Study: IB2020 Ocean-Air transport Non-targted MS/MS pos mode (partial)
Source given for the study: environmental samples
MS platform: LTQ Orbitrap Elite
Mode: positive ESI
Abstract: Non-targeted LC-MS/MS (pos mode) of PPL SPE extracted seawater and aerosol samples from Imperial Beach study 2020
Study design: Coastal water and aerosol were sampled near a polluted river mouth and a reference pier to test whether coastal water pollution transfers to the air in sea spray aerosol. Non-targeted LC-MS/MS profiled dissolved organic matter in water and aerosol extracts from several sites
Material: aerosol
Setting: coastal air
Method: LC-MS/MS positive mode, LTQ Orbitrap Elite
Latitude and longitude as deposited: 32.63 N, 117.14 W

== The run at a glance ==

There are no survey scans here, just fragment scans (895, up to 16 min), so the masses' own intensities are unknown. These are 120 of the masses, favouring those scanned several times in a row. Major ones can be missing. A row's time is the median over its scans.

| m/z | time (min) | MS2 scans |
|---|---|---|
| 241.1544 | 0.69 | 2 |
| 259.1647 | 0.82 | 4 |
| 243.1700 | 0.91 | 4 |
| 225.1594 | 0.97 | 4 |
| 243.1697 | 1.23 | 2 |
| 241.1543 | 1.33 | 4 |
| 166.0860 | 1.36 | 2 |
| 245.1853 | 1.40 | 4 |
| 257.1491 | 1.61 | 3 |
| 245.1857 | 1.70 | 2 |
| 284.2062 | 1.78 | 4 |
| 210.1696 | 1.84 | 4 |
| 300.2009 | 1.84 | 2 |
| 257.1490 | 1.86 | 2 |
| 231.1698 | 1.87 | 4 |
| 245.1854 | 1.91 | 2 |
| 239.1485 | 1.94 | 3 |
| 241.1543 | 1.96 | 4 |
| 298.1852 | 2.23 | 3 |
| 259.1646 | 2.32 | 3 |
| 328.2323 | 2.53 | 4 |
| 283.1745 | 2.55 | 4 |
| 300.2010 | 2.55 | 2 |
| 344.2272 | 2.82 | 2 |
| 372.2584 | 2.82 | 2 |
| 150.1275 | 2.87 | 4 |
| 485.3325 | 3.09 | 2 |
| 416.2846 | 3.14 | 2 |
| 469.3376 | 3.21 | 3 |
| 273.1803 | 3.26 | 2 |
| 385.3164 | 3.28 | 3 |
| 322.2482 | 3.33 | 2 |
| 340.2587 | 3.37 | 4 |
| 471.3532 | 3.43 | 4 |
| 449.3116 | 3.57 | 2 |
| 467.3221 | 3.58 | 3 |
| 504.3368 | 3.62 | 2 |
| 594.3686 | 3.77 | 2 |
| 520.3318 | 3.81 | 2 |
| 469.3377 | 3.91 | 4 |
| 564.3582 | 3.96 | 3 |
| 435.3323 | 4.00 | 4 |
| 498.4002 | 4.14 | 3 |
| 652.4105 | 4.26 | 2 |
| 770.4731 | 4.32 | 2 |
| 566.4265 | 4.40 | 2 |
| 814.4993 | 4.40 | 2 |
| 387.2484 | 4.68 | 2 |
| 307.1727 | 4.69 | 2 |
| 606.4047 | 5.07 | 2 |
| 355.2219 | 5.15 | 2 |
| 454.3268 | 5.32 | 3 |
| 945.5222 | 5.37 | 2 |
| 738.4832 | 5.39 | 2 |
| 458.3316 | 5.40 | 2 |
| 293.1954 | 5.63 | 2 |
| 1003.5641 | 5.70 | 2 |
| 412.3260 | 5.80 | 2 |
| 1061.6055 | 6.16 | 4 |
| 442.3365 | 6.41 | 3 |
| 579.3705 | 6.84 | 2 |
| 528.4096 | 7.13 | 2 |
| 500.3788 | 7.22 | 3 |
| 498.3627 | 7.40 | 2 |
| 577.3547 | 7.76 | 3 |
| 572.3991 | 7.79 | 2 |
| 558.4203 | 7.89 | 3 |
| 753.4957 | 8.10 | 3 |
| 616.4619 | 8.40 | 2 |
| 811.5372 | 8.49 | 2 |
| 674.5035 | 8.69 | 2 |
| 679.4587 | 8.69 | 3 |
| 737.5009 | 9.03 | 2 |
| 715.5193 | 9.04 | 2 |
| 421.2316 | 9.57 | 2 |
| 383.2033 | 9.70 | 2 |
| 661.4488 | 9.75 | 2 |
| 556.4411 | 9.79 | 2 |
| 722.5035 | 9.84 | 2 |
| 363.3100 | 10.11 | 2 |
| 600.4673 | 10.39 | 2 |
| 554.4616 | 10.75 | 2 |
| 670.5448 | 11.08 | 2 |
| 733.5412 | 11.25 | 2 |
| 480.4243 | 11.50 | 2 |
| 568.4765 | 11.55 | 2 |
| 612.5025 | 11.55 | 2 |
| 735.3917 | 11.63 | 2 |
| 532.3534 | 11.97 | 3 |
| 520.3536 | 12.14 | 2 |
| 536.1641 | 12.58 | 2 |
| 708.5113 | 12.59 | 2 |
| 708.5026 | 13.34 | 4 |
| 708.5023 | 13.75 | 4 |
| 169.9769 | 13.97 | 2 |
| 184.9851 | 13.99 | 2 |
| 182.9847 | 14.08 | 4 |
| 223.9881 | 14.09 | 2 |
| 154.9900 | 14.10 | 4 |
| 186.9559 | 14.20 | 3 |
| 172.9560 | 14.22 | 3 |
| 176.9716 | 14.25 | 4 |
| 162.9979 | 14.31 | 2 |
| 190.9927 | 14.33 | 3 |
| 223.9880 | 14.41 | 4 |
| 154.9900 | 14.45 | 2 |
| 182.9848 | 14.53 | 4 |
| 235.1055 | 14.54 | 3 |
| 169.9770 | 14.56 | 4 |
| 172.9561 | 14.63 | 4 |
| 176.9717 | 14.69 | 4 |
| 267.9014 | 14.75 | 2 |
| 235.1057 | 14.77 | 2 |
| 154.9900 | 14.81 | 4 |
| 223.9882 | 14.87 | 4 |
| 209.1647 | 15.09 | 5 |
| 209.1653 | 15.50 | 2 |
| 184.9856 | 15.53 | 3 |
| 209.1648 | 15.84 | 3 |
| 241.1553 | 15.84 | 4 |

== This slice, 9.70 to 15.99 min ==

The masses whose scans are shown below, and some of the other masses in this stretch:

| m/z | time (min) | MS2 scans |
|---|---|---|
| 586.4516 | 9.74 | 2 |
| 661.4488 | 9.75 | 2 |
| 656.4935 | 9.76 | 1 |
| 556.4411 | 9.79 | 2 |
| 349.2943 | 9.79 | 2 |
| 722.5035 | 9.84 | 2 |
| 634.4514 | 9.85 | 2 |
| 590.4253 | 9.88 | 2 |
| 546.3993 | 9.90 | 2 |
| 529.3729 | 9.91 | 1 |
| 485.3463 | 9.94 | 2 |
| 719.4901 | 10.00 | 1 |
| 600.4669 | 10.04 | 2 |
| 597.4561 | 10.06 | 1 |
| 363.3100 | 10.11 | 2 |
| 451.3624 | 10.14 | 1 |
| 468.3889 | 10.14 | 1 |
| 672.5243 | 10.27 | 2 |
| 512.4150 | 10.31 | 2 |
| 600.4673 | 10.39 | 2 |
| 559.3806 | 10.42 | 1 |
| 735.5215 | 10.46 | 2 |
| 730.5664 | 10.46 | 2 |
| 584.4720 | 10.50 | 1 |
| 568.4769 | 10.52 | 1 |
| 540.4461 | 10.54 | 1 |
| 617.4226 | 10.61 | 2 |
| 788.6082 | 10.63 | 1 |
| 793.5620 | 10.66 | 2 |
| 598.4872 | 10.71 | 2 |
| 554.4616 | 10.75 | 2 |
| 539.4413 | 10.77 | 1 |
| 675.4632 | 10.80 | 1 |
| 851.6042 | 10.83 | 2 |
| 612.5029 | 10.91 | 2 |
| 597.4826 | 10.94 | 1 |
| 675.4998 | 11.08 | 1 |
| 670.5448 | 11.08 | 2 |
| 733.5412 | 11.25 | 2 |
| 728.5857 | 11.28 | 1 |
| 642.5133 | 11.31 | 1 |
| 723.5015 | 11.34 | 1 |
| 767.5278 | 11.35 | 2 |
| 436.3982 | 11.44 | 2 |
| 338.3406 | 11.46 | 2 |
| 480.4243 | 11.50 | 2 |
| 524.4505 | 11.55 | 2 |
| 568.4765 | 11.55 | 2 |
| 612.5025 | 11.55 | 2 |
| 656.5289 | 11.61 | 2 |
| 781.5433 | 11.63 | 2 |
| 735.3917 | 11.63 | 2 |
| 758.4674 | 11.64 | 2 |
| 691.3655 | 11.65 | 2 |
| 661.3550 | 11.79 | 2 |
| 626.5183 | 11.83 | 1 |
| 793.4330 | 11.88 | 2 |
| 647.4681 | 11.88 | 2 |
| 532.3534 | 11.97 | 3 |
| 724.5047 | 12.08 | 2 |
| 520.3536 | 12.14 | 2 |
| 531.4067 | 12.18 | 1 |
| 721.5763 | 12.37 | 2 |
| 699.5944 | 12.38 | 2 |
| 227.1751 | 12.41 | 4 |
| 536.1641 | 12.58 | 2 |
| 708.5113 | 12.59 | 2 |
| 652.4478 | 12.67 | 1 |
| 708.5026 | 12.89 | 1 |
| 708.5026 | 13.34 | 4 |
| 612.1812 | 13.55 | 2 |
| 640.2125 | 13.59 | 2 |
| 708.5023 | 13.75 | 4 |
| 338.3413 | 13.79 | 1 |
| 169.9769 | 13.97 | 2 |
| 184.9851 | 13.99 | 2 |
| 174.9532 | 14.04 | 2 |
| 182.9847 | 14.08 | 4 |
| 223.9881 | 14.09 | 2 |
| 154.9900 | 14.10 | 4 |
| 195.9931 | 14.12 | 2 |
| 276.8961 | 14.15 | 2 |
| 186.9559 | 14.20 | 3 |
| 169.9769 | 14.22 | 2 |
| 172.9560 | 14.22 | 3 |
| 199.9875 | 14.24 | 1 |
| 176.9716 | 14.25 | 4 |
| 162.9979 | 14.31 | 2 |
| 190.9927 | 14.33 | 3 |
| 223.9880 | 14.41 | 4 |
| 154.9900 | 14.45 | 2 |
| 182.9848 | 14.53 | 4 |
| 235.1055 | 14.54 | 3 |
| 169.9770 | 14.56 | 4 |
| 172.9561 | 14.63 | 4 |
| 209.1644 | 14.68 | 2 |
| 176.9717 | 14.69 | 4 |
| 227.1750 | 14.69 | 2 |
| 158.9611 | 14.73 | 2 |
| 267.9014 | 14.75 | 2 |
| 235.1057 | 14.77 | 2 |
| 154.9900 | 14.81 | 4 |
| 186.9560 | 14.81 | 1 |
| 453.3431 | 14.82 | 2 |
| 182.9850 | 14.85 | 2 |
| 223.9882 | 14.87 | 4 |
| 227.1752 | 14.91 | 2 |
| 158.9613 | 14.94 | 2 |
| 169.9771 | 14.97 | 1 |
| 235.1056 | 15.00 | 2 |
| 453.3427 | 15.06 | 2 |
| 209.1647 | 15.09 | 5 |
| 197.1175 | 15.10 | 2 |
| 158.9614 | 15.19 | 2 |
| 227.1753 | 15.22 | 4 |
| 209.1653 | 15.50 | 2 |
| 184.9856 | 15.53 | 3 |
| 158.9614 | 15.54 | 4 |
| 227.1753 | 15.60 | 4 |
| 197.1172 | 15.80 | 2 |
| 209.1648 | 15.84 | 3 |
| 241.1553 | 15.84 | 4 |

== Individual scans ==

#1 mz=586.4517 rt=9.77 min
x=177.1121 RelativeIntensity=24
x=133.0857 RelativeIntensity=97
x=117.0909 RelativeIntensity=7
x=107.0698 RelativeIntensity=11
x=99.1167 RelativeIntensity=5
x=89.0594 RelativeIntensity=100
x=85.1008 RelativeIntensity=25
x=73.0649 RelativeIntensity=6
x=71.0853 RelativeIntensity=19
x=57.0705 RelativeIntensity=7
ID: [M+NH4]+ of C29H60O10; a weak lead is CCCCCCCCCCCOCCOCCOCCOCCOCCOCCOCCOCCOCCO or something close to it. Likely class: Organooxygen compounds.
Peak assignments:
  57.0705 C4H9+
  71.0853 C5H11+
  73.0649 C4H9O+
  85.1008 C6H13+
  89.0594 C4H9O2+
  99.1167 C7H15+
  107.0698 C4H11O3+
  117.0909 C6H13O2+
  133.0857 C6H13O3+
  177.1121 C8H17O4+

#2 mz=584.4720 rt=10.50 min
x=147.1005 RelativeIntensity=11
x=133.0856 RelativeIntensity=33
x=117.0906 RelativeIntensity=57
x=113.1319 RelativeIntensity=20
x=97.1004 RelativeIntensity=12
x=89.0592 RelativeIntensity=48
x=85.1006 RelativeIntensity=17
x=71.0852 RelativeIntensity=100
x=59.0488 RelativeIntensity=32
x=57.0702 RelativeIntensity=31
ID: Ion C30H66NO9+, likely [M+NH4]+ of C30H62O9; structure open. Likely class: Organooxygen compounds.
Peak assignments:
  57.0702 C4H9+
  59.0488 C3H7O+
  71.0852 C5H11+
  85.1006 C6H13+
  89.0592 C4H9O2+
  97.1004 C7H13+
  113.1319 C8H17+
  117.0906 C6H13O2+
  133.0856 C6H13O3+
  147.1005 C7H15O3+
Possible structures for C30H62O9 [M+NH4]+ (probability):
  CCCCCCCCOCC(C)OCC(C)OCC(C)OCC(C)OCC(C)OCC(C)OCCOCCO (in silico), p=15%
  other, p=85%

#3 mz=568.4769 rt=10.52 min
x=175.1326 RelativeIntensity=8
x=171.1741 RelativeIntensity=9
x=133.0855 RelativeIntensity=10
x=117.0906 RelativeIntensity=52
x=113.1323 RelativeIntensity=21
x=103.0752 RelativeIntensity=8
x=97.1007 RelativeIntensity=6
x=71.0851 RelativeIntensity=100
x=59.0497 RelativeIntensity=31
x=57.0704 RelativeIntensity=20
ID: Ion C30H66NO8+, likely [M+NH4]+ of C30H62O8; structure open. Likely class: Organooxygen compounds.
Peak assignments:
  57.0704 C4H9+
  59.0497 C3H7O+
  71.0851 C5H11+
  97.1007 C7H13+
  103.0752 C5H11O2+
  113.1323 C8H17+
  117.0906 C6H13O2+
  171.1741 C11H23O+
  175.1326 C9H19O3+

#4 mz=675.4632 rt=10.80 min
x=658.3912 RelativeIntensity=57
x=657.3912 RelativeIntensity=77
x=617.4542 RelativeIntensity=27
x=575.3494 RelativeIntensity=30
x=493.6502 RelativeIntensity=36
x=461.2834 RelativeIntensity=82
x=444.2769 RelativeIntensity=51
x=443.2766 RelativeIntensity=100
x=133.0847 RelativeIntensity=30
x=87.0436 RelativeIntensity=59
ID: Composition C34H68NaO11+; not identified further. This ion alone may not settle the call.

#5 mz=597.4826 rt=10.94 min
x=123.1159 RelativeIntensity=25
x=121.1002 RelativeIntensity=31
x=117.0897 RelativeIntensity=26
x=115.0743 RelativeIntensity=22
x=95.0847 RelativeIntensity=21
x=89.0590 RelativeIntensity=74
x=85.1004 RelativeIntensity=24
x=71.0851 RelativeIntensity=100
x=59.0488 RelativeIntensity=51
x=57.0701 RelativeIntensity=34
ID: By mass alone: 71.0851 C5H11+, 59.0488 C3H7O+, 57.0701 C4H9+.

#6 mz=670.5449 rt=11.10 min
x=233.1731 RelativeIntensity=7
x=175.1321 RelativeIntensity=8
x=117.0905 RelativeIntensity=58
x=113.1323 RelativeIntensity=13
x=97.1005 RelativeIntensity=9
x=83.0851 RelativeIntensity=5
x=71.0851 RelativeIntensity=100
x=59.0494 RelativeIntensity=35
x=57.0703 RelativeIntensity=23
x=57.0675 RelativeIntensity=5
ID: Ion C35H76NO10+, likely [M+NH4]+ of C35H72O10; structure open. Likely class: Organooxygen compounds.
Peak assignments:
  57.0703 C4H9+
  59.0494 C3H7O+
  71.0851 C5H11+
  83.0851 C6H11+
  97.1005 C7H13+
  113.1323 C8H17+
  117.0905 C6H13O2+
  175.1321 C9H19O3+
Possible structures for C35H72O10 [M+NH4]+ (probability):
  CCCCCCCCOCC(C)OCC(C)OCC(C)OCC(C)OCC(C)OCC(C)OCC(C)OCC(C)OCC(C)O (in silico), p=16%
  other, p=84%

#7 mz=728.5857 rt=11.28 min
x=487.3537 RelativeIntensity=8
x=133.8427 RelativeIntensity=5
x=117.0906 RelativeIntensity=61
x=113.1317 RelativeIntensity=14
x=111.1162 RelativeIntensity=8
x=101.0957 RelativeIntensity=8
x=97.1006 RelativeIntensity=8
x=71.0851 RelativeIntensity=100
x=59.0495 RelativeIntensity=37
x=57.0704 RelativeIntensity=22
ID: Ion C38H82NO11+, likely [M+NH4]+ of C38H78O11; structure open.
Peak assignments:
  57.0704 C4H9+
  59.0495 C3H7O+
  71.0851 C5H11+
  97.1006 C7H13+
  101.0957 C6H13O+
  111.1162 C8H15+
  113.1317 C8H17+
  117.0906 C6H13O2+
Possible structures for C38H78O11 [M+NH4]+ (probability):
  CCCCCCCCOC(C)COC(C)COC(C)COC(C)COC(C)COC(C)COC(C)COC(C)COC(C)COC(C)CO, p=14%
  CCCCCCCCOCC(C)OCC(C)OCC(C)OCC(C)OCC(C)OCC(C)OCC(C)OCC(C)OCC(C)OCC(C)O (in silico), p=9%
  other, p=77%

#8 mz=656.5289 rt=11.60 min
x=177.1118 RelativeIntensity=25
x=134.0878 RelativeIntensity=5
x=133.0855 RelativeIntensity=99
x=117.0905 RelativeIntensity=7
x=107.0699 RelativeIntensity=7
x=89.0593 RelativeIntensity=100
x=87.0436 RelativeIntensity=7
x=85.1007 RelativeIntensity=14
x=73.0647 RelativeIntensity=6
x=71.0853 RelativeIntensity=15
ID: [M+NH4]+ of C34H70O10; a weak lead is CCCCCCCCCCCCCCCCOCCOCCOCCOCCOCCOCCOCCOCCOCCO or something close to it. Likely class: Organooxygen compounds.
Peak assignments:
  71.0853 C5H11+
  73.0647 C4H9O+
  85.1007 C6H13+
  87.0436 C4H7O2+
  107.0699 C4H11O3+
  117.0905 C6H13O2+
Possible structures for C34H70O10 [M+NH4]+ (probability):
  CCCCCCCCCCCCCCCCOCCOCCOCCOCCOCCOCCOCCOCCOCCO, p=40%
  other, p=60%

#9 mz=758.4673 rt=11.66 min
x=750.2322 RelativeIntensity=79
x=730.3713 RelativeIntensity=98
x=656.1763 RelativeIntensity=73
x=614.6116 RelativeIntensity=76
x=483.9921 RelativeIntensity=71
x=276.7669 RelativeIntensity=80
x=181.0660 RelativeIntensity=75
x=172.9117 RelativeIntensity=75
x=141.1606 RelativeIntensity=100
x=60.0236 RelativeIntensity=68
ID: Reads as siloxane background ion. This scan alone may not settle the call.

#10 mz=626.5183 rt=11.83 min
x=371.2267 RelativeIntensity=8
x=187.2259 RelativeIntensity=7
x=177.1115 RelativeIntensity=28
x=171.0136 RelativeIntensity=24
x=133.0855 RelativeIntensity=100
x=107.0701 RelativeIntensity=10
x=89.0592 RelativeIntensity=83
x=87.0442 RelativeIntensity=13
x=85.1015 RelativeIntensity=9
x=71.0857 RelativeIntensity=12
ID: [M+NH4]+ of C33H68O9; a weak lead is CCCCCCCCCCCCCCCCCOCCOCCOCCOCCOCCOCCOCCOCCO or something close to it. Likely class: Organooxygen compounds.
Peak assignments:
  71.0857 C5H11+
  85.1015 C6H13+
  87.0442 C4H7O2+
  107.0701 C4H11O3+
  371.2267 C16H35O9+
Possible structures for C33H68O9 [M+NH4]+ (probability):
  CCCCCCCCCCCCCCCCCOCCOCCOCCOCCOCCOCCOCCOCCO, p=39%
  CCCCCCCCCCCCCCCOCC(C)OCC(C)OCCOCCOCCOCCOCCOCCO, p=7%
  other, p=54%

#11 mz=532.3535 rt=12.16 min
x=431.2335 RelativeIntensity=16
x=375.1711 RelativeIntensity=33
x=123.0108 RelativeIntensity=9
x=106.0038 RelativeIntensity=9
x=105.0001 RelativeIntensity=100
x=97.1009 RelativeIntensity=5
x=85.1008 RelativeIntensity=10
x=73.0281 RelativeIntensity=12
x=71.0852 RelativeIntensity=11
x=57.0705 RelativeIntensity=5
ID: By mass alone: 97.1009 C7H13+, 85.1008 C6H13+, 73.0281 C3H5O2+, 71.0852 C5H11+.

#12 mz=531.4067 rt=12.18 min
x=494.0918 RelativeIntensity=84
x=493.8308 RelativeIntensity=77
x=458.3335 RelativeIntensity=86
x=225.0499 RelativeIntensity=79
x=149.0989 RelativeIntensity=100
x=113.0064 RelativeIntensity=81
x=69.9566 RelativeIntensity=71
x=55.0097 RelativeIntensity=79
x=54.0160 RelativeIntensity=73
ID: Composition C30H59O5S+; not identified further. This scan alone may not settle the call.

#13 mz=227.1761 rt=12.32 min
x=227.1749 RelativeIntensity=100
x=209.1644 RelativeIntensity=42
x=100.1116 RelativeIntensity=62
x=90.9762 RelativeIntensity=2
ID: Precursor loses H2O to 209.1644. By mass alone: 100.1116 C6H14N+.

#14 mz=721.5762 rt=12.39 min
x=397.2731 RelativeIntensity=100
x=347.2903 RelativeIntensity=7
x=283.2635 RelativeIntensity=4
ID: Ion C42H82NaO5S+, likely [M+Na]+ of C42H82O5S; structure open. This ion alone may not settle the call.
Peak assignments:
  347.2903 C21H40NaO2+
  397.2731 C21H42NaO3S+

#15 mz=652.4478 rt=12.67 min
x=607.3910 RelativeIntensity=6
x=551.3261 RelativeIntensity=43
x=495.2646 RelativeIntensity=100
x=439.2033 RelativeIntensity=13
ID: Formula candidates: C40H63NO4P+, score 0.35.

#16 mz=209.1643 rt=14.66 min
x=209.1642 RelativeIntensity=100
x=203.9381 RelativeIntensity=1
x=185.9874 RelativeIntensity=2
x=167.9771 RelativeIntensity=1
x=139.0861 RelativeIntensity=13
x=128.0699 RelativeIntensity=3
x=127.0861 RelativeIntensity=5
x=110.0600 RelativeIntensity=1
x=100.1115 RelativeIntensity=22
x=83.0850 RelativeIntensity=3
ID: Ion C12H21N2O+, likely [M+H]+ of C12H20N2O; structure open.
Peak assignments:
  83.0850 C6H11+
  100.1115 C6H14N+
  110.0600 C6H8NO+ (C6H13N lost)
  127.0861 C6H11N2O+ (C6H10 lost)
  139.0861 C7H11N2O+ (C5H10 lost)
  209.1642 C12H21N2O+ (precursor)

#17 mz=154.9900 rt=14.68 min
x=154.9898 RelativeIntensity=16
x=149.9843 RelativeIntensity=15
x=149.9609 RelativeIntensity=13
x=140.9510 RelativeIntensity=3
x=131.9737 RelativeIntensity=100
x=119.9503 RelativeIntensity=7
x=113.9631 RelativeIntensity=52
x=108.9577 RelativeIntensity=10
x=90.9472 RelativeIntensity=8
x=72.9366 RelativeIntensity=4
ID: Reads as inorganic or metal-containing ion.

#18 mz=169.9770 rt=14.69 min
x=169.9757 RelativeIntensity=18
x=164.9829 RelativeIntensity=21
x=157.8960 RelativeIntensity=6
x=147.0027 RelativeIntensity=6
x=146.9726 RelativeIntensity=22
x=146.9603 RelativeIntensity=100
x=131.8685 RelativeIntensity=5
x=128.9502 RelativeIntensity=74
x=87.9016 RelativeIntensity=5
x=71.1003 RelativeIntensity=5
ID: Reads as inorganic or metal-containing ion.

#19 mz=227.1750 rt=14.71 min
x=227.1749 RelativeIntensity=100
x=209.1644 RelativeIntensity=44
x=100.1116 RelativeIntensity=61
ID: Ion C12H23N2O2+, likely [M+H]+ of C12H22N2O2; structure open.
Peak assignments:
  100.1116 C6H14N+
  209.1644 C12H21N2O+ (H2O lost)
  227.1749 C12H23N2O2+ (precursor)
Possible structures for C12H22N2O2 [M+H]+ (probability):
  1,8-diazacyclotetradecane-2,7-dione, O=C1CCCCC(=O)NCCCCCCN1, p=44%
  other, p=56%

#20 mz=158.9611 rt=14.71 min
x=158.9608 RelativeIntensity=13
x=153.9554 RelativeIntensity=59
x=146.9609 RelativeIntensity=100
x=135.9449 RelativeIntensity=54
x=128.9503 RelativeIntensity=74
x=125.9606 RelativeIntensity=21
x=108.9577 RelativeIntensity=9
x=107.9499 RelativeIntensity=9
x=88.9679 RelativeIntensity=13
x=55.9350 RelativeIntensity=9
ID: Reads as inorganic or metal-containing ion.

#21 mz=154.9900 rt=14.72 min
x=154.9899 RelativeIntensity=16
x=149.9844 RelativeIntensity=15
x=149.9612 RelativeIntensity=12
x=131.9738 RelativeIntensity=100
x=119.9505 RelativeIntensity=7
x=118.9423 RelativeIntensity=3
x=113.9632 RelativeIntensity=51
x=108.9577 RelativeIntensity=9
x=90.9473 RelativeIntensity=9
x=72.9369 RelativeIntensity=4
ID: Reads as inorganic or metal-containing ion.

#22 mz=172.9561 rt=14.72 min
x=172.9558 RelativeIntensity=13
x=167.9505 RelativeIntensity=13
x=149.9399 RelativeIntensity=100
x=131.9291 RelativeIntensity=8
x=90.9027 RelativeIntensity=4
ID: Reads as inorganic or metal-containing ion.

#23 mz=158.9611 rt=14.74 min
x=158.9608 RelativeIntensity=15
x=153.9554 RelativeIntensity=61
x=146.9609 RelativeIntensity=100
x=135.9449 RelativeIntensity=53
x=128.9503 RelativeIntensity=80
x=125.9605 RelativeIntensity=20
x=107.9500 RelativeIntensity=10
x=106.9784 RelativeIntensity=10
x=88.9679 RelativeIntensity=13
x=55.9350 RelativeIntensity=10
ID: Reads as inorganic or metal-containing ion.

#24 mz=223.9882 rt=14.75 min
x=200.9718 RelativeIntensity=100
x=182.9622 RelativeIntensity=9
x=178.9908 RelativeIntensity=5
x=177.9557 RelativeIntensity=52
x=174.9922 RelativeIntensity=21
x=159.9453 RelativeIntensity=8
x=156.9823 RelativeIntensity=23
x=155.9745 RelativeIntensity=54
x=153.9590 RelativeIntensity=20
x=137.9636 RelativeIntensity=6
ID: Reads as inorganic or metal-containing ion.

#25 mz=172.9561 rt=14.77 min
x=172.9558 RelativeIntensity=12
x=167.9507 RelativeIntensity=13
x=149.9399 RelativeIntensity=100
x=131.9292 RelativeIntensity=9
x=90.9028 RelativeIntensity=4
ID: Reads as inorganic or metal-containing ion.

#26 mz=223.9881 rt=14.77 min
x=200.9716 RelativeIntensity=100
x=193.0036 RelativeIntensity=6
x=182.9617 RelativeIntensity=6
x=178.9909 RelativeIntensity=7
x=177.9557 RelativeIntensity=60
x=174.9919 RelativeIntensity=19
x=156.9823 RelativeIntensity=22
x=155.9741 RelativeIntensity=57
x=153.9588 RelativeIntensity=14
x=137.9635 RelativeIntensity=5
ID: Reads as inorganic or metal-containing ion.

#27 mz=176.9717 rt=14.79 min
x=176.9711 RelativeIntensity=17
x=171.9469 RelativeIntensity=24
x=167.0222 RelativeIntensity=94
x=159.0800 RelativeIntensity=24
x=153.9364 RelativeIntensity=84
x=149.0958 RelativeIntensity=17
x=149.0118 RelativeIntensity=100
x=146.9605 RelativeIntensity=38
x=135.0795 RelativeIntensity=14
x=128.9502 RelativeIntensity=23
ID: Reads as metal adduct ion.

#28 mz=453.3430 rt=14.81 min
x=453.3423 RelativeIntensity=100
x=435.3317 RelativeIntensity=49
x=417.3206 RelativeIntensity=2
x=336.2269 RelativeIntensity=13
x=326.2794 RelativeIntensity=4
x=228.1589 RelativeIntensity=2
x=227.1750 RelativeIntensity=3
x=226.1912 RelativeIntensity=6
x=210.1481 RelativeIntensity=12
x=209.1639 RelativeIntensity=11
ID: Tentatively O=C1CCCCC(=O)NCCCCCCNC(=O)CCCCC(=O)NCCCCCCN1 (C24H44N4O4, [M+H]+). Likely class: Lactams.
Peak assignments:
  209.1639 C12H21N2O+
  210.1481 C12H20NO2+
  226.1912 C12H24N3O+
  227.1750 C12H23N2O2+
  228.1589 C12H22NO3+
  326.2794 C18H36N3O2+
  336.2269 C18H30N3O3+
  417.3206 C24H41N4O2+ (2 H2O lost)
  435.3317 C24H43N4O3+ (H2O lost)
  453.3423 C24H45N4O4+ (precursor)
Possible structures for C24H44N4O4 [M+H]+ (probability):
  O=C1CCCCC(=O)NCCCCCCNC(=O)CCCCC(=O)NCCCCCCN1, p=62%
  O=C1CCCCCNC(=O)CCCCCNC(=O)CCCCCNC(=O)CCCCCN1, p=8%
  other, p=30%

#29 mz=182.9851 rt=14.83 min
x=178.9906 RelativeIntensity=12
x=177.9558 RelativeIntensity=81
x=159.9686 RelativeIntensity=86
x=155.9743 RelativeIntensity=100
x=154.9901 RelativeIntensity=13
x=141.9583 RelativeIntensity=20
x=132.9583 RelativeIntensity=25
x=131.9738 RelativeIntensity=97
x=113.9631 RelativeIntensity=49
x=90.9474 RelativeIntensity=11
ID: Reads as inorganic or metal-containing ion.

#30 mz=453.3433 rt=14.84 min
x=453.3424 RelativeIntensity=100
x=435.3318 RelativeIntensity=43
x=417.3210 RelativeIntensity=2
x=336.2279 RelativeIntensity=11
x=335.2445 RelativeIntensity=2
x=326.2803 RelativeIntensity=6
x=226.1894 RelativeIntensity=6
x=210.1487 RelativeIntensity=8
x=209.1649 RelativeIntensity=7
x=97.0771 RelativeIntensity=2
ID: Tentatively O=C1CCCCC(=O)NCCCCCCNC(=O)CCCCC(=O)NCCCCCCN1 (C24H44N4O4, [M+H]+). Likely class: Lactams.
Peak assignments:
  209.1649 C12H21N2O+
  210.1487 C12H20NO2+
  326.2803 C18H36N3O2+
  336.2279 C18H30N3O3+
  417.3210 C24H41N4O2+ (2 H2O lost)
  435.3318 C24H43N4O3+ (H2O lost)
  453.3424 C24H45N4O4+ (precursor)
Possible structures for C24H44N4O4 [M+H]+ (probability):
  O=C1CCCCC(=O)NCCCCCCNC(=O)CCCCC(=O)NCCCCCCN1, p=61%
  O=C1CCCCCNC(=O)CCCCCNC(=O)CCCCCNC(=O)CCCCCN1, p=8%
  other, p=31%

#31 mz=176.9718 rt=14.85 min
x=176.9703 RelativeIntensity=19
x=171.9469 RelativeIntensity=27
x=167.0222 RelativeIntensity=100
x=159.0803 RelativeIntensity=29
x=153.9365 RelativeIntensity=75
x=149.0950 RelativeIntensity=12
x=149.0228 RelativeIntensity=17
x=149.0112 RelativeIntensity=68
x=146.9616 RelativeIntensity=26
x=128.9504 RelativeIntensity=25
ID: Reads as metal adduct ion. This scan alone may not settle the call.

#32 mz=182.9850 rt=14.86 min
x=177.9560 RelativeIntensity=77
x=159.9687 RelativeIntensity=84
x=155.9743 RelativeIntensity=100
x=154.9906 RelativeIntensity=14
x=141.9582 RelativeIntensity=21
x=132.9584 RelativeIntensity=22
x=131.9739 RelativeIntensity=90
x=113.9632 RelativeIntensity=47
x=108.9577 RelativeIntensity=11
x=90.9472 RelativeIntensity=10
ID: Reads as inorganic or metal-containing ion.

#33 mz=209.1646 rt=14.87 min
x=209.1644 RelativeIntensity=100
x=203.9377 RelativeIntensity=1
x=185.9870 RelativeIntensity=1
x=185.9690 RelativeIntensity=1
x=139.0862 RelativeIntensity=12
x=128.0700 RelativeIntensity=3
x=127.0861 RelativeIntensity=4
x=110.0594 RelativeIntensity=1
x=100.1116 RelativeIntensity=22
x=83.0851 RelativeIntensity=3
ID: Ion C12H21N2O+, likely [M+H]+ of C12H20N2O; structure open.
Peak assignments:
  83.0851 C6H11+
  100.1116 C6H14N+
  110.0594 C6H8NO+ (C6H13N lost)
  127.0861 C6H11N2O+ (C6H10 lost)
  139.0862 C7H11N2O+ (C5H10 lost)
  209.1644 C12H21N2O+ (precursor)

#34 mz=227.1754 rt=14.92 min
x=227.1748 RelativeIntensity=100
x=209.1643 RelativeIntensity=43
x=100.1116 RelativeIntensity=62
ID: Ion C12H23N2O2+, likely [M+H]+ of C12H22N2O2; structure open.
Peak assignments:
  100.1116 C6H14N+
  209.1643 C12H21N2O+ (H2O lost)
  227.1748 C12H23N2O2+ (precursor)
Possible structures for C12H22N2O2 [M+H]+ (probability):
  1,8-diazacyclotetradecane-2,7-dione, O=C1CCCCC(=O)NCCCCCCN1, p=44%
  other, p=56%

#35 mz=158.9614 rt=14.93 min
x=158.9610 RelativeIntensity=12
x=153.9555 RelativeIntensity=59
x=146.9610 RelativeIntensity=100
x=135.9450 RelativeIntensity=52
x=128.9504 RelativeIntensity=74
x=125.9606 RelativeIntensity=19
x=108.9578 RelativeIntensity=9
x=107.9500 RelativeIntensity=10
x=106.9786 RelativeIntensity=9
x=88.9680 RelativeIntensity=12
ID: Reads as salt cluster ion.

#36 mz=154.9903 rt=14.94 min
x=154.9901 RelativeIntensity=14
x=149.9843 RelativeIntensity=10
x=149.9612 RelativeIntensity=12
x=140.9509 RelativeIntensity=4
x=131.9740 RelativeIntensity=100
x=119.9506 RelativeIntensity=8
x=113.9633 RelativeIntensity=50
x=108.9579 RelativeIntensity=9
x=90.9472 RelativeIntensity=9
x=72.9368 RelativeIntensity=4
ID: Reads as inorganic or metal-containing ion.

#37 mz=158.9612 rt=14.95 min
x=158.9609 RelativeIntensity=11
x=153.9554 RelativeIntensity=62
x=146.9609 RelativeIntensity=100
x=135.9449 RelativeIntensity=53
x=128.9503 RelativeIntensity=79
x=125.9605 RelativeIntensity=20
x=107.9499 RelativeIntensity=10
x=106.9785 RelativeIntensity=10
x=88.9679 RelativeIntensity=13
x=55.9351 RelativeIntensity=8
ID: Reads as inorganic or metal-containing ion.

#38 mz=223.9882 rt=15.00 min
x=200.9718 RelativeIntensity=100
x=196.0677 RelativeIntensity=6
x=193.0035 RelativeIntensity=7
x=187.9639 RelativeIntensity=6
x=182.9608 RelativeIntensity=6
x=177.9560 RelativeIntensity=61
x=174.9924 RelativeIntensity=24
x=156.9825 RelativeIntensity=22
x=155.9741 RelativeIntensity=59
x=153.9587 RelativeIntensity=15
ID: Reads as inorganic or metal-containing ion.

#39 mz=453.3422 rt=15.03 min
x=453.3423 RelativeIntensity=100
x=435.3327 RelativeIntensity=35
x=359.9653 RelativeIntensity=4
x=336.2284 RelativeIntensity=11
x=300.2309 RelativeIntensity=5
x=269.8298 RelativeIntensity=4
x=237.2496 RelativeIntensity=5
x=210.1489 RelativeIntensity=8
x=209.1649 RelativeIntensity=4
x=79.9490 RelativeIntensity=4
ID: Formula candidates: C24H45N4O4+, score 0.63. If right, neutral C24H44N4O4, [M+H]+. If C24H45N4O4+: fragment formulas: 435.3327 C24H43N4O3+, 210.1489 C12H20NO2+, 209.1649 C12H21N2O+.

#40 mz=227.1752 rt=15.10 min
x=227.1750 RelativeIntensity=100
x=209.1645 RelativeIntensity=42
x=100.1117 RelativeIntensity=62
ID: Ion C12H23N2O2+, likely [M+H]+ of C12H22N2O2; structure open.
Peak assignments:
  100.1117 C6H14N+
  209.1645 C12H21N2O+ (H2O lost)
  227.1750 C12H23N2O2+ (precursor)
Possible structures for C12H22N2O2 [M+H]+ (probability):
  1,8-diazacyclotetradecane-2,7-dione, O=C1CCCCC(=O)NCCCCCCN1, p=44%
  other, p=56%

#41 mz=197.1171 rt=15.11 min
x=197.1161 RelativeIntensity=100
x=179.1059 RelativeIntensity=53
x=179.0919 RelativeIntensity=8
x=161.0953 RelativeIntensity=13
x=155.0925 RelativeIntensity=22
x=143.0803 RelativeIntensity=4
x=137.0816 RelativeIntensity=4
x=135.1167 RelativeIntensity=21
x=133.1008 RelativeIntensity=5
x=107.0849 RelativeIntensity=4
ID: Tentatively Loliolide, CC1(C)CC(O)CC2(C)OC(=O)C=C12 (C11H16O3, [M+H]+).
Peak assignments:
  107.0849 C8H11+ (C3H6O3 lost)
  133.1008 C10H13+ (CH2O2 + H2O lost)
  135.1167 C10H15+ (CH2O3 lost)
  161.0953 C11H13O+ (2 H2O lost)
  179.1059 C11H15O2+ (H2O lost)
  197.1161 C11H17O3+ (precursor)
Possible structures for C11H16O3 [M+H]+ (probability):
  Loliolide, CC1(C)CC(O)CC2(C)OC(=O)C=C12, p=59%
  other, p=41%

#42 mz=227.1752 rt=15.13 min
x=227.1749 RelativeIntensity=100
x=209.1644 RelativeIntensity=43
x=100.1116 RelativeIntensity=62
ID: Ion C12H23N2O2+, likely [M+H]+ of C12H22N2O2; structure open.
Peak assignments:
  100.1116 C6H14N+
  209.1644 C12H21N2O+ (H2O lost)
  227.1749 C12H23N2O2+ (precursor)
Possible structures for C12H22N2O2 [M+H]+ (probability):
  1,8-diazacyclotetradecane-2,7-dione, O=C1CCCCC(=O)NCCCCCCN1, p=44%
  other, p=56%

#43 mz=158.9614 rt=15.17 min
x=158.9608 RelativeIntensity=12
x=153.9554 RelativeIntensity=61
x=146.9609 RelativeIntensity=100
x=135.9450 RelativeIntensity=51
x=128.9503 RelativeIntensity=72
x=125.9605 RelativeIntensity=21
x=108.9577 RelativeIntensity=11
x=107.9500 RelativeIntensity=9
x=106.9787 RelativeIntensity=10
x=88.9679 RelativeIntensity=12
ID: Reads as salt cluster ion.

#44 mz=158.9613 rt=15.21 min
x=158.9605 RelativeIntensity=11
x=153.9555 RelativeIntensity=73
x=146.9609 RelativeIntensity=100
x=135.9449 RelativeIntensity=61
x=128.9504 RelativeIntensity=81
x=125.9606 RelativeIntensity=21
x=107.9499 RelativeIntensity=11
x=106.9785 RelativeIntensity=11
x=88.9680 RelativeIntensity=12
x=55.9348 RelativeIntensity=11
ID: Reads as salt cluster ion.

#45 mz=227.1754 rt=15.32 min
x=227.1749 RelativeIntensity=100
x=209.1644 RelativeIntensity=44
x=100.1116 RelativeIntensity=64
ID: Ion C12H23N2O2+, likely [M+H]+ of C12H22N2O2; structure open.
Peak assignments:
  100.1116 C6H14N+
  209.1644 C12H21N2O+ (H2O lost)
  227.1749 C12H23N2O2+ (precursor)
Possible structures for C12H22N2O2 [M+H]+ (probability):
  1,8-diazacyclotetradecane-2,7-dione, O=C1CCCCC(=O)NCCCCCCN1, p=44%
  other, p=56%

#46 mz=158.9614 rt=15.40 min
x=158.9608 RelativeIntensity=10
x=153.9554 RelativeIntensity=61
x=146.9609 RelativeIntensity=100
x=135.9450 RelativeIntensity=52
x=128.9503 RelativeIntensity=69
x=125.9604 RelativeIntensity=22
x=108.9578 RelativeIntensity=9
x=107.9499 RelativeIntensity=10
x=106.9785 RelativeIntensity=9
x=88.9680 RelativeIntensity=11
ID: Reads as salt cluster ion.

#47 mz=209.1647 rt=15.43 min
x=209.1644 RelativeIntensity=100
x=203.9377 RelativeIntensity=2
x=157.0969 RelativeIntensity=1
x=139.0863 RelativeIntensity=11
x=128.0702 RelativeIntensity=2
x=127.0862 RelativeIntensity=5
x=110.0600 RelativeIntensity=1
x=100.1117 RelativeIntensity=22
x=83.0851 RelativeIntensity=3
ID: Ion C12H21N2O+, likely [M+H]+ of C12H20N2O; structure open.
Peak assignments:
  83.0851 C6H11+
  100.1117 C6H14N+
  110.0600 C6H8NO+ (C6H13N lost)
  127.0862 C6H11N2O+ (C6H10 lost)
  139.0863 C7H11N2O+ (C5H10 lost)
  209.1644 C12H21N2O+ (precursor)

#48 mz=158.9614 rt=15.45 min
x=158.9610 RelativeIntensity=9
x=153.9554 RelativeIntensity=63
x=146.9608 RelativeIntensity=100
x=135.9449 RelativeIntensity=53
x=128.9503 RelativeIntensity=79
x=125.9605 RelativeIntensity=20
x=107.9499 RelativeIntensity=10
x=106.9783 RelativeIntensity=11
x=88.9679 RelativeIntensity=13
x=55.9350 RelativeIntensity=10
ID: Reads as salt cluster ion.

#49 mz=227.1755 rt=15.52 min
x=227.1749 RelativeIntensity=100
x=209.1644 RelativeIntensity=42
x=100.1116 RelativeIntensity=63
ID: Ion C12H23N2O2+, likely [M+H]+ of C12H22N2O2; structure open.
Peak assignments:
  100.1116 C6H14N+
  209.1644 C12H21N2O+ (H2O lost)
  227.1749 C12H23N2O2+ (precursor)
Possible structures for C12H22N2O2 [M+H]+ (probability):
  1,8-diazacyclotetradecane-2,7-dione, O=C1CCCCC(=O)NCCCCCCN1, p=44%
  other, p=56%

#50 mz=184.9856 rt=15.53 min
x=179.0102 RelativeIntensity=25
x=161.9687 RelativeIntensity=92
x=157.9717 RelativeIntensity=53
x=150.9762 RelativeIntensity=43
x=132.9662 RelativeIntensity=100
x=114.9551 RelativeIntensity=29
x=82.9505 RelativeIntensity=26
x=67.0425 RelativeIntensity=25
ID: Reads as inorganic or metal-containing ion.

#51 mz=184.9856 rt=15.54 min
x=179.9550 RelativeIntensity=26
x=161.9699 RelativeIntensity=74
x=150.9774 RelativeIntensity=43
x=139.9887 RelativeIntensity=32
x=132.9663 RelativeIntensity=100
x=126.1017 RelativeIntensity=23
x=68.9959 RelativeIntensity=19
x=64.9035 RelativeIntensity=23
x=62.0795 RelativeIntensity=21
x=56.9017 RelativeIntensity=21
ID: Reads as inorganic or metal-containing ion.

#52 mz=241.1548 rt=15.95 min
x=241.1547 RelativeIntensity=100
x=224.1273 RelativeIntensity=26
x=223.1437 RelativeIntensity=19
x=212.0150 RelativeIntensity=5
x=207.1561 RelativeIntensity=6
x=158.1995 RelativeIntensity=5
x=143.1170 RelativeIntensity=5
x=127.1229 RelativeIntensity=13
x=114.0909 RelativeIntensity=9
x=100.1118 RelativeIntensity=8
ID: Ion C12H21N2O3+, likely [M+H]+ of C12H20N2O3; structure open. This scan alone may not settle the call.
Peak assignments:
  100.1118 C6H14N+
  114.0909 C6H12NO+
  127.1229 C7H15N2+
  143.1170 C7H15N2O+ (C5H6O2 lost)
  223.1437 C12H19N2O2+ (H2O lost)
  224.1273 C12H18NO3+ (NH3 lost)
  241.1547 C12H21N2O3+ (precursor)

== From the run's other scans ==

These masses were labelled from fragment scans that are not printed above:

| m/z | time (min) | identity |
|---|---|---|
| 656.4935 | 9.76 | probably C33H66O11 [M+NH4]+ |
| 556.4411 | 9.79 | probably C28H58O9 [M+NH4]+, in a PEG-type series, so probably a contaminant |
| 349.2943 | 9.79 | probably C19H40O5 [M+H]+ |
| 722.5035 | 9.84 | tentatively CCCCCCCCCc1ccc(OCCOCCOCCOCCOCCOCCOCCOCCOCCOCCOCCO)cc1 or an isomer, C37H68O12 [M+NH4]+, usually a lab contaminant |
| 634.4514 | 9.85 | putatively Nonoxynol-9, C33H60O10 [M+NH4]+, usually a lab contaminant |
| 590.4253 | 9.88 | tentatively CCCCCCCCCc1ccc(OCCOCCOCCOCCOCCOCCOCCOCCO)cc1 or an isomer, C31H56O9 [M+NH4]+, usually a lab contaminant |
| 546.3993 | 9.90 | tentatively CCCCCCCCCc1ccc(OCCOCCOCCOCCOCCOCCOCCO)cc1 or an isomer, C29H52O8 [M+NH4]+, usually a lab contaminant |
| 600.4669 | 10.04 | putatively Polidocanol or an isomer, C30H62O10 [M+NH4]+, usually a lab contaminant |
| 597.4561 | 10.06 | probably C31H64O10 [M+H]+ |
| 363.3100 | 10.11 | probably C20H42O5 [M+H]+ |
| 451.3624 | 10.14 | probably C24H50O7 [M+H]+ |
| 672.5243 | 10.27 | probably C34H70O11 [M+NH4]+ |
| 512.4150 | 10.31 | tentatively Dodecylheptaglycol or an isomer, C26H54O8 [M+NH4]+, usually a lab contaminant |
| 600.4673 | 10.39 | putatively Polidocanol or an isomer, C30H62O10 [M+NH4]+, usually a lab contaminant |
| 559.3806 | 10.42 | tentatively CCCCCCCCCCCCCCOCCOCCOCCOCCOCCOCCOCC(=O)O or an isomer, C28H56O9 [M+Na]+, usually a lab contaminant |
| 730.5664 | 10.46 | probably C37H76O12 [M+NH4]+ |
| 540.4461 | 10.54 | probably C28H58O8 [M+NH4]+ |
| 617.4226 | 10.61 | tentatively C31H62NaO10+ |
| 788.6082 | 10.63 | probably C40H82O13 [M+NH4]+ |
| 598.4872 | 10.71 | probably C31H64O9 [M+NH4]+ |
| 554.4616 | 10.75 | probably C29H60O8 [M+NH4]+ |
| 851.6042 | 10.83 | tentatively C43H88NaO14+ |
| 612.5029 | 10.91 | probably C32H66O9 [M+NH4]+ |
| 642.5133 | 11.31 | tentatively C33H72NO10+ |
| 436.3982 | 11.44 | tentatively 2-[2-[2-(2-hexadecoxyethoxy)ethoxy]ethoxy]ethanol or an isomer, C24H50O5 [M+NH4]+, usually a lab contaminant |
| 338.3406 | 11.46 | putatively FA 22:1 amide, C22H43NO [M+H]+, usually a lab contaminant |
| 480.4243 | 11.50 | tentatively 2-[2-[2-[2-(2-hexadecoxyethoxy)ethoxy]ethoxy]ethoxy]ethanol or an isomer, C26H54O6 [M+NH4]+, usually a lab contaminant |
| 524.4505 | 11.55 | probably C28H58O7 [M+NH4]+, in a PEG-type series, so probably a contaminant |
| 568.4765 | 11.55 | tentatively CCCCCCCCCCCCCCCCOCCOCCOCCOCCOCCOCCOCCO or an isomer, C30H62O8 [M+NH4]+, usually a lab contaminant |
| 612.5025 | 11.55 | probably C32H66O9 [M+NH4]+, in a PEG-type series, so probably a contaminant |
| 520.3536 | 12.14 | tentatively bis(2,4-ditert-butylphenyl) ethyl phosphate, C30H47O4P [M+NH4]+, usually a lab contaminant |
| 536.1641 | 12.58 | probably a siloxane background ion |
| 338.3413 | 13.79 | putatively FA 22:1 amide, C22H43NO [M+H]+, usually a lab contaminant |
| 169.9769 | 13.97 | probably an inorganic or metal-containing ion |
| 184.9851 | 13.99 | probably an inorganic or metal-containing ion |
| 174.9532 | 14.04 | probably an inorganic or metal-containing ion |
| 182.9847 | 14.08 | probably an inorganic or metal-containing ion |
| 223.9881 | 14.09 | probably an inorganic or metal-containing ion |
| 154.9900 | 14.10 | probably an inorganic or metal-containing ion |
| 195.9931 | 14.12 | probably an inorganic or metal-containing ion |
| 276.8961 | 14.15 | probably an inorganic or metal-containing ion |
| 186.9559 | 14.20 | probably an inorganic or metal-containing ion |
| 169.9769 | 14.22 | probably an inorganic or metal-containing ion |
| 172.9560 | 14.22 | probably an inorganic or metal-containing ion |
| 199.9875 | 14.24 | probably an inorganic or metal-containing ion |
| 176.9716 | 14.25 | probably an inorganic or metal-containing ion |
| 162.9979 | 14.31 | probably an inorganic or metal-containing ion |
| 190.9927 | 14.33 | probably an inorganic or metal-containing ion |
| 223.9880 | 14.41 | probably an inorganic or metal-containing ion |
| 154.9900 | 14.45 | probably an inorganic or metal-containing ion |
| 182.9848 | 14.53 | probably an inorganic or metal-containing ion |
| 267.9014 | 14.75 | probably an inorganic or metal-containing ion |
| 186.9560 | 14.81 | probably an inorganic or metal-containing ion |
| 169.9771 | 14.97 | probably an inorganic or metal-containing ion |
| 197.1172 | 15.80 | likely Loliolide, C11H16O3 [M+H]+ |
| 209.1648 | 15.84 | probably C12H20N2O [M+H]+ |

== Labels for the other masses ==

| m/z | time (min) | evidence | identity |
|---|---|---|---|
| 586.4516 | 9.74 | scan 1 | tentatively CCCCCCCCCCCOCCOCCOCCOCCOCCOCCOCCOCCOCCO or an isomer, C29H60O10 [M+NH4]+, usually a lab contaminant |
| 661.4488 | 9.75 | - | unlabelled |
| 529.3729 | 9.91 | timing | probably [M+H]+ of the molecule that gives 546.3993 (tentatively CCCCCCCCCc1ccc(OCCOCCOCCOCCOCCOCCOCCO)cc1 or an isomer), usually a lab contaminant |
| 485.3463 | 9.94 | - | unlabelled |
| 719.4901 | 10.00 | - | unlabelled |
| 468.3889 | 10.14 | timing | probably [M+NH4]+ of the molecule that gives 451.3624 (C24H50O7) |
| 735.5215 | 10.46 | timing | probably [M+Na]+ of the molecule that gives 730.5664 (C37H76O12) |
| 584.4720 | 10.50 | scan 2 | probably C30H62O9 [M+NH4]+ |
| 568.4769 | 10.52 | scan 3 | probably C30H62O8 [M+NH4]+ |
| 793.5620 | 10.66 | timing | probably [M+Na]+ of the molecule that gives 788.6082 (C40H82O13) |
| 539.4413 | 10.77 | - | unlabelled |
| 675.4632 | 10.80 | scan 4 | probably C34H68NaO11+ |
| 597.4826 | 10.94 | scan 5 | unlabelled |
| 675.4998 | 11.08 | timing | probably [M+Na]+ of the molecule that gives 670.5448 (C35H72O10) |
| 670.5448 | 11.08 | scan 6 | probably C35H72O10 [M+NH4]+ |
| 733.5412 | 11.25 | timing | probably [M+Na]+ of the molecule that gives 728.5857 (C38H78O11) |
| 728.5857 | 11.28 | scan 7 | probably C38H78O11 [M+NH4]+ |
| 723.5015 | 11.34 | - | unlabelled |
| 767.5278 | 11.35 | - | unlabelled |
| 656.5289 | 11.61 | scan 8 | tentatively CCCCCCCCCCCCCCCCOCCOCCOCCOCCOCCOCCOCCOCCOCCO or an isomer, C34H70O10 [M+NH4]+, usually a lab contaminant |
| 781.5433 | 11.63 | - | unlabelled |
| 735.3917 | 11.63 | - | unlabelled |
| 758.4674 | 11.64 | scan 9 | probably a siloxane background ion |
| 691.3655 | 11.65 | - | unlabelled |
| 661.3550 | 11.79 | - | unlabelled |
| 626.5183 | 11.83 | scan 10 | tentatively CCCCCCCCCCCCCCCCCOCCOCCOCCOCCOCCOCCOCCOCCO or an isomer, C33H68O9 [M+NH4]+, usually a lab contaminant |
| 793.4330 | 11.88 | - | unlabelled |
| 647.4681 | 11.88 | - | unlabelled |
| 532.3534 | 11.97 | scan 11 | unlabelled |
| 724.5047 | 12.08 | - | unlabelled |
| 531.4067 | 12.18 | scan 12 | probably C30H59O5S+ |
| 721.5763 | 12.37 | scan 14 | probably C42H82O5S [M+Na]+ |
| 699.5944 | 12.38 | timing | probably [M+H]+ of the molecule that gives 721.5763 (C42H82O5S) |
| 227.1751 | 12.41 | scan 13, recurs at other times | unlabelled (perhaps background, or a peak's tail) |
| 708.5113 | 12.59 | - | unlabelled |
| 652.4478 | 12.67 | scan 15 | unlabelled |
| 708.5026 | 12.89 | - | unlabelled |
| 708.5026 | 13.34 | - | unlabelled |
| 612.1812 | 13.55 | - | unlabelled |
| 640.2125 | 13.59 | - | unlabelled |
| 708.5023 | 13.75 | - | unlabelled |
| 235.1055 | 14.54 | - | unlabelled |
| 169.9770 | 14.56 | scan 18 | probably an inorganic or metal-containing ion |
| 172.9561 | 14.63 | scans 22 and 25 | probably an inorganic or metal-containing ion |
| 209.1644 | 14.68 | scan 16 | probably C12H20N2O [M+H]+ |
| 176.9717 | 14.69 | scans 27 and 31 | probably a metal adduct ion |
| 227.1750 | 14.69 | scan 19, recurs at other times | probably C12H22N2O2 [M+H]+ (perhaps background, or a peak's tail) |
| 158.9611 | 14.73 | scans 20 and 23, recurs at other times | probably an inorganic or metal-containing ion (perhaps background, or a peak's tail) |
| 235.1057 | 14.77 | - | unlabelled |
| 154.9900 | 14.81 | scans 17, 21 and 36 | probably an inorganic or metal-containing ion |
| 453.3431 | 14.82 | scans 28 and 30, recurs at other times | tentatively O=C1CCCCC(=O)NCCCCCCNC(=O)CCCCC(=O)NCCCCCCN1, C24H44N4O4 [M+H]+, usually a lab contaminant (perhaps background, or a peak's tail) |
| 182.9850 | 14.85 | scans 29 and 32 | probably an inorganic or metal-containing ion |
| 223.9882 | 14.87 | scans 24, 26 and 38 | probably an inorganic or metal-containing ion |
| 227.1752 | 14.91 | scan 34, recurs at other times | probably C12H22N2O2 [M+H]+ (perhaps background, or a peak's tail) |
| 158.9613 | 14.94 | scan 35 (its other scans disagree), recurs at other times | probably a salt cluster ion (perhaps background, or a peak's tail) |
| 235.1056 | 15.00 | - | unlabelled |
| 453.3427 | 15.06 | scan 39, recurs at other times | unlabelled (perhaps background, or a peak's tail) |
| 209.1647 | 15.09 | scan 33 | probably C12H20N2O [M+H]+ |
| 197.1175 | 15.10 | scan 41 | tentatively Loliolide, C11H16O3 [M+H]+ |
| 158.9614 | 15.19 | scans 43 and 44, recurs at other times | probably a salt cluster ion (perhaps background, or a peak's tail) |
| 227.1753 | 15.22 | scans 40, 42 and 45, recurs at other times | probably C12H22N2O2 [M+H]+ (perhaps background, or a peak's tail) |
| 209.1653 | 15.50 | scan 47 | probably C12H20N2O [M+H]+ |
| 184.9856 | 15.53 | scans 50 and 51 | probably an inorganic or metal-containing ion |
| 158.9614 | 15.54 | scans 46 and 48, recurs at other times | probably a salt cluster ion (perhaps background, or a peak's tail) |
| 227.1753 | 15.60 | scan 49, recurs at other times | probably C12H22N2O2 [M+H]+ (perhaps background, or a peak's tail) |
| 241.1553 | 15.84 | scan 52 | probably C12H20N2O3 [M+H]+ |

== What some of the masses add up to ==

- At 9.90 min, 2 masses probably come from one molecule, tentatively CCCCCCCCCc1ccc(OCCOCCOCCOCCOCCOCCOCCO)cc1 or an isomer (C29H52O8), usually a lab contaminant: 546.3993 [M+NH4]+ and 529.3729 [M+H]+.
- At 10.14 min, 2 masses probably come from one molecule, C24H50O7: 451.3624 [M+H]+ and 468.3889 [M+NH4]+.
- At 10.46 min, 2 masses probably come from one molecule, C37H76O12: 730.5664 [M+NH4]+ and 735.5215 [M+Na]+.
- At 10.63 min, 2 masses probably come from one molecule, C40H82O13: 788.6082 [M+NH4]+ and 793.5620 [M+Na]+.
- At 11.08 min, 2 masses probably come from one molecule, C35H72O10: 670.5448 [M+NH4]+ and 675.4998 [M+Na]+.
- At 11.28 min, 2 masses probably come from one molecule, C38H78O11: 728.5857 [M+NH4]+ and 733.5412 [M+Na]+.
- At 12.37 min, 2 masses probably come from one molecule, C42H82O5S: 721.5763 [M+Na]+ and 699.5944 [M+H]+.